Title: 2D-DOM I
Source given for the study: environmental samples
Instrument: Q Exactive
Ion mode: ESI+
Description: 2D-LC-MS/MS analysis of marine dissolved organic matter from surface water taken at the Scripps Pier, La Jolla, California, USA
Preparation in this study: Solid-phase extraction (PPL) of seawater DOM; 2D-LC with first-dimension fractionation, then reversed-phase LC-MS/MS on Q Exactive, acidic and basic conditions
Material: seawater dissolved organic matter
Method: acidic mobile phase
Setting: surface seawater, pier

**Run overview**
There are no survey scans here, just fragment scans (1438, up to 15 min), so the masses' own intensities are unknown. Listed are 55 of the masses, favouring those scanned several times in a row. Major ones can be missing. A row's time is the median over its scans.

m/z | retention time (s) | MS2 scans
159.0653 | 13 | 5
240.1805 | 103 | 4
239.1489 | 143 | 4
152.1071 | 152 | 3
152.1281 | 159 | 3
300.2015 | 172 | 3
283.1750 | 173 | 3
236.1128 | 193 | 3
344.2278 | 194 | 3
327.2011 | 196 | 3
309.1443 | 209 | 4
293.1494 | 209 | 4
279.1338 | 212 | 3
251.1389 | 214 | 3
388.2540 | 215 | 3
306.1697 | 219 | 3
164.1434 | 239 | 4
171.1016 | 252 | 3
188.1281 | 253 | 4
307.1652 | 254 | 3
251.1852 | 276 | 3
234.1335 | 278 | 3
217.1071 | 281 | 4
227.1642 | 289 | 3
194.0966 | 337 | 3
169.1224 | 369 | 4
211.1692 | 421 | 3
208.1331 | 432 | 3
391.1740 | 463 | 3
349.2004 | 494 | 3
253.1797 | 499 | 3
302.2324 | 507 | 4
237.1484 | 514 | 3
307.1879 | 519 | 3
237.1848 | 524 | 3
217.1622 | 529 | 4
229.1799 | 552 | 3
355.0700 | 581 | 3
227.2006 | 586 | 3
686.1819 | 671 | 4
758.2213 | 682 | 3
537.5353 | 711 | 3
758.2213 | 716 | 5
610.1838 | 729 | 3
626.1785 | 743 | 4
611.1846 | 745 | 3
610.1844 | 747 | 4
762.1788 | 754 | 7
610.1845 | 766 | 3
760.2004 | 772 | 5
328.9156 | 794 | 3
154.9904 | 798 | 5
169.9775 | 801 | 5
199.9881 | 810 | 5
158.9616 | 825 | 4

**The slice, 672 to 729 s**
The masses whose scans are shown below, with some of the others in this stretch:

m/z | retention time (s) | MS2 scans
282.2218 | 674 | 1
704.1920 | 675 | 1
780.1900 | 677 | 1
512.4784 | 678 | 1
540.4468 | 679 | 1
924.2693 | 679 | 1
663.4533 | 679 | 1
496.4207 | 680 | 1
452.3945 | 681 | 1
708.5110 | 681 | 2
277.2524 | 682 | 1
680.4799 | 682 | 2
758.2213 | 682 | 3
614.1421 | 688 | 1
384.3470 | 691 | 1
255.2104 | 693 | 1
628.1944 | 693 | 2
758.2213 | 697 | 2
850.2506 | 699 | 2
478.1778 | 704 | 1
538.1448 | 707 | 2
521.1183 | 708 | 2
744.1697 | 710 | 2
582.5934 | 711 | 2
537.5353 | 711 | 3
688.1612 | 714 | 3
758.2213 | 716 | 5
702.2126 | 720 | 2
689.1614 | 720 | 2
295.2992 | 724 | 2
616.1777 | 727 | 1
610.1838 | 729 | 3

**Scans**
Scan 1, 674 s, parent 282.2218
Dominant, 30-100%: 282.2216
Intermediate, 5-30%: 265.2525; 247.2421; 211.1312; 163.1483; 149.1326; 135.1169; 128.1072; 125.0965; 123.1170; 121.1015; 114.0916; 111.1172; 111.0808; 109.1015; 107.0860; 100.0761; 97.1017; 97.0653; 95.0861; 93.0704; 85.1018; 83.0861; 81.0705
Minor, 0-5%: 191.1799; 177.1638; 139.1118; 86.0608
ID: The ion is C20H28N+. This scan alone may not settle the call.
Annotated peaks: 81.0705: C6H9+; 83.0861: C6H11+ (C14H17N lost); 85.1018: C6H13+ (C14H15N lost); 93.0704: C7H9+ (C13H19N lost); 95.0861: C7H11+ (C13H17N lost); 97.1017: C7H13+ (C13H15N lost); 107.0860: C8H11+ (C12H17N lost); 109.1015: C8H13+ (C12H15N lost); 111.1172: C8H15+ (C12H13N lost); 121.1015: C9H13+ (C11H15N lost); 123.1170: C9H15+ (C11H13N lost); 135.1169: C10H15+ (C10H13N lost); 149.1326: C11H17+ (C9H11N lost); 163.1483: C12H19+ (C8H9N lost); 177.1638: C13H21+ (C7H7N lost); 191.1799: C14H23+ (C6H5N lost); 282.2216: C20H28N+ precursor

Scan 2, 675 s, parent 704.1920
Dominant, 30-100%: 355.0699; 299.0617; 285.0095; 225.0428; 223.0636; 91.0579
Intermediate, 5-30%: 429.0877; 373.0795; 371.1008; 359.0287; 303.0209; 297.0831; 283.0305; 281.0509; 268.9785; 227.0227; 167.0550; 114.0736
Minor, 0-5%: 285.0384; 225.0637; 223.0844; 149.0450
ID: Likely siloxane background ion.

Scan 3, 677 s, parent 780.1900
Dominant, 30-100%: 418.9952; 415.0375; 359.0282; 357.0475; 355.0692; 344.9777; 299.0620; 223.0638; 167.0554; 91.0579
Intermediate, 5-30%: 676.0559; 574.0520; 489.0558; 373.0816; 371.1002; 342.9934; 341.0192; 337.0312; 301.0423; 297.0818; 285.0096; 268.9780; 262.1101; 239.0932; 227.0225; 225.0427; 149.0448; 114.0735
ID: Likely siloxane background ion.

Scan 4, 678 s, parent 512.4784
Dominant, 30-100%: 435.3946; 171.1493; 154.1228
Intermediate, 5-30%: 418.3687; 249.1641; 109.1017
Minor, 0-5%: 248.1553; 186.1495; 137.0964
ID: Formula candidates: C30H62N3O3+, score 0.81. The first would be C30H61N3O3 as [M+H]+. Assuming C30H62N3O3+: assigned product ions: 435.3946 C27H51N2O2+, 171.1493 C9H19N2O+, 154.1228 C9H16NO+, 137.0964 C9H13O+, 109.1017 C8H13+. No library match.

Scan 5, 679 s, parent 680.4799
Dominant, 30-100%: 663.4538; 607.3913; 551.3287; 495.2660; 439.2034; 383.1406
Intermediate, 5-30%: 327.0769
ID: Likely Tris(2,4-di-tert-butylphenyl)phosphate, CC(C)(C)c1ccc(OP(=O)(Oc2ccc(C(C)(C)C)cc2C(C)(C)C)Oc2ccc(C(C)(C)C)cc2C(C)(C)C)c(C(C)(C)C)c1 (C42H63O4P, [M+NH4]+). Class: Organic phosphoric acids and derivatives.
Chance of each structure for C42H63O4P [M+NH4]+: Tris(2,4-di-tert-butylphenyl)phosphate, CC(C)(C)c1ccc(OP(=O)(Oc2ccc(C(C)(C)C)cc2C(C)(C)C)Oc2ccc(C(C)(C)C)cc2C(C)(C)C)c(C(C)(C)C)c1 84%; something else 16%
Annotated peaks: 383.1406: C22H24O4P+; 439.2034: C26H32O4P+; 495.2660: C30H40O4P+ (C12H27N lost); 551.3287: C34H48O4P+ (C8H19N lost); 607.3913: C38H56O4P+ (C4H11N lost); 663.4538: C42H64O4P+ (NH3 lost)

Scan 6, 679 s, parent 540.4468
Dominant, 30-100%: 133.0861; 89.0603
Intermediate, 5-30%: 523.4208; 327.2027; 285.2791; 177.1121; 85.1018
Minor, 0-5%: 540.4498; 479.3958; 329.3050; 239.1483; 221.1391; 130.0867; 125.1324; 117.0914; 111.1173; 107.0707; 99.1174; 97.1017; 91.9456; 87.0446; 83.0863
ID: Tentatively CCCCCCCCCCCCCCOCCOCCOCCOCCOCCOCCOCCO or a related isomer (C28H58O8, [M+NH4]+). Class: Organooxygen compounds.
Annotated peaks: 85.1018: C6H13+; 97.1017: C7H13+; 117.0914: C6H13O2+; 285.2791: C18H37O2+; 327.2027: C14H31O8+; 523.4208: C28H59O8+ (NH3 lost); 540.4498: C28H62NO8+ precursor

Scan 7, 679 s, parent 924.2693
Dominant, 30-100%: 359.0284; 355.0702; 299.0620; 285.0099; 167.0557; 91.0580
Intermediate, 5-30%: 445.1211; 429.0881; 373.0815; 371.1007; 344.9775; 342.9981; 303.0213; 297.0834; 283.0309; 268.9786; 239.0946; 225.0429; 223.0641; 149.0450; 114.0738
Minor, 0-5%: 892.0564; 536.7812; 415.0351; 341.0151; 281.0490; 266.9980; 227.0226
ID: Likely siloxane background ion.

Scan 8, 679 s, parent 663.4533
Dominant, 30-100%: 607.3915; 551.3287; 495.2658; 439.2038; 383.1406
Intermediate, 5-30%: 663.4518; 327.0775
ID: Elutes with scan 5, and together they fit one molecule, C42H63O4P, as [M+NH4]+ there and [M+H]+ here. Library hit: Tris(2,4-di-tert-butylphenyl)phosphate; C42H63O4P; [M+H]+; CC(C)(C)c1ccc(OP(=O)(Oc2ccc(C(C)(C)C)cc2C(C)(C)C)Oc2ccc(C(C)(C)C)cc2C(C)(C)C)c(C(C)(C)C)c1.
Annotated peaks: 383.1406: C22H24O4P+; 439.2038: C26H32O4P+; 495.2658: C30H40O4P+ (C12H24 lost); 551.3287: C34H48O4P+ (C8H16 lost); 607.3915: C38H56O4P+ (C4H8 lost); 663.4518: C42H64O4P+ precursor

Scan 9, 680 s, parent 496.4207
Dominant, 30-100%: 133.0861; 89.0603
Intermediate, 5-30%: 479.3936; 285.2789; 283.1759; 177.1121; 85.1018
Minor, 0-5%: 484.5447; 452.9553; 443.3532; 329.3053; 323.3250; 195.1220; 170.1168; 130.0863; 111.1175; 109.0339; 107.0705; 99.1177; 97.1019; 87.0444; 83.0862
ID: Tentatively 3,6,9,12,15,18-Hexaoxadotriacontan-1-ol, CCCCCCCCCCCCCCOCCOCCOCCOCCOCCOCCO or a related isomer (C26H54O7, [M+NH4]+). Class: Organooxygen compounds.
Annotated peaks: 85.1018: C6H13+; 97.1019: C7H13+; 111.1175: C8H15+; 283.1759: C12H27O7+; 479.3936: C26H55O7+ (NH3 lost)

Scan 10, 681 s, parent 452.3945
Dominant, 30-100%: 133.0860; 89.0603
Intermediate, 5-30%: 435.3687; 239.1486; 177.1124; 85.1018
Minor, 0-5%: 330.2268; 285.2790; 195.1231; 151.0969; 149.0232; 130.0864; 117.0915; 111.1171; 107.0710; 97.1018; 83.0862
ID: Tentatively CCCCCCCCCCCCCCOCCOCCOCCOCCOCCO or a related isomer (C24H50O6, [M+NH4]+). Class: Organooxygen compounds.
Annotated peaks: 83.0862: C6H11+; 85.1018: C6H13+; 107.0710: C4H11O3+; 239.1486: C10H23O6+; 435.3687: C24H51O6+ (NH3 lost)

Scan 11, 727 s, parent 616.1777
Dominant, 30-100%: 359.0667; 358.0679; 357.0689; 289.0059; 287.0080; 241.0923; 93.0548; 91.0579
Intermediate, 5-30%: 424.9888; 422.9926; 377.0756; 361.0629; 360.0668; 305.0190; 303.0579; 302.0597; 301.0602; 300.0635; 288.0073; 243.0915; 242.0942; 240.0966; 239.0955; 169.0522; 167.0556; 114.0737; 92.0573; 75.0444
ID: Small ions: 93.0548 C3H9O3+, 75.0444 C3H7O2+. No confident formula. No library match.

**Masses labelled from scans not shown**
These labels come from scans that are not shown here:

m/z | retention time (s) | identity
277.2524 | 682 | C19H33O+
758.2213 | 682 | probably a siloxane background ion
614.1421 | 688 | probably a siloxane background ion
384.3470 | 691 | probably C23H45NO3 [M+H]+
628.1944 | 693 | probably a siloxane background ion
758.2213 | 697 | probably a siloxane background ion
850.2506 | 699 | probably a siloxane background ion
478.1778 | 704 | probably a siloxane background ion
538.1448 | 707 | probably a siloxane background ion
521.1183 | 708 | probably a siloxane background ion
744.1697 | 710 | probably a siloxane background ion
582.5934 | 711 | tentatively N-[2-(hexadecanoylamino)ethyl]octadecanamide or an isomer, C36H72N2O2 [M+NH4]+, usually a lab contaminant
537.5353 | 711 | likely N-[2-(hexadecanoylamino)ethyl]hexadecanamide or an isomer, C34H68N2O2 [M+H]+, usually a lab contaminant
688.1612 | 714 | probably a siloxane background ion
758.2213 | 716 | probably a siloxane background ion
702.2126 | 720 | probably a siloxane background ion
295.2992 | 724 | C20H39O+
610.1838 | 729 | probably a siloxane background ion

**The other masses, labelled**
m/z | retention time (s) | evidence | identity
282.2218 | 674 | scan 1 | probably C20H28N+
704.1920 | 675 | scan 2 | probably a siloxane background ion
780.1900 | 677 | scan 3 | probably a siloxane background ion
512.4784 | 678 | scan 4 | unknown
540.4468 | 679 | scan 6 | tentatively CCCCCCCCCCCCCCOCCOCCOCCOCCOCCOCCOCCO or an isomer, C28H58O8 [M+NH4]+, usually a lab contaminant
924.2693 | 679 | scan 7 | probably a siloxane background ion
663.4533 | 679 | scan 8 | putatively Tris(2,4-di-tert-butylphenyl)phosphate, C42H63O4P [M+H]+, usually a lab contaminant
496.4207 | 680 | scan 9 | tentatively 3,6,9,12,15,18-Hexaoxadotriacontan-1-ol or an isomer, C26H54O7 [M+NH4]+, usually a lab contaminant
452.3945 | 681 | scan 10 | tentatively CCCCCCCCCCCCCCOCCOCCOCCOCCOCCO or an isomer, C24H50O6 [M+NH4]+, usually a lab contaminant
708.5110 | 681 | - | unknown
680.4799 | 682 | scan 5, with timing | probably [M+NH4]+ of the molecule that gives 663.4533 (putatively Tris(2,4-di-tert-butylphenyl)phosphate), usually a lab contaminant
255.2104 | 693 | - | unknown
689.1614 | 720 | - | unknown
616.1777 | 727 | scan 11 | unknown

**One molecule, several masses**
- At 679 s, 2 masses probably come from one molecule, putatively Tris(2,4-di-tert-butylphenyl)phosphate (C42H63O4P), usually a lab contaminant: 663.4533 [M+H]+ and 680.4799 [M+NH4]+.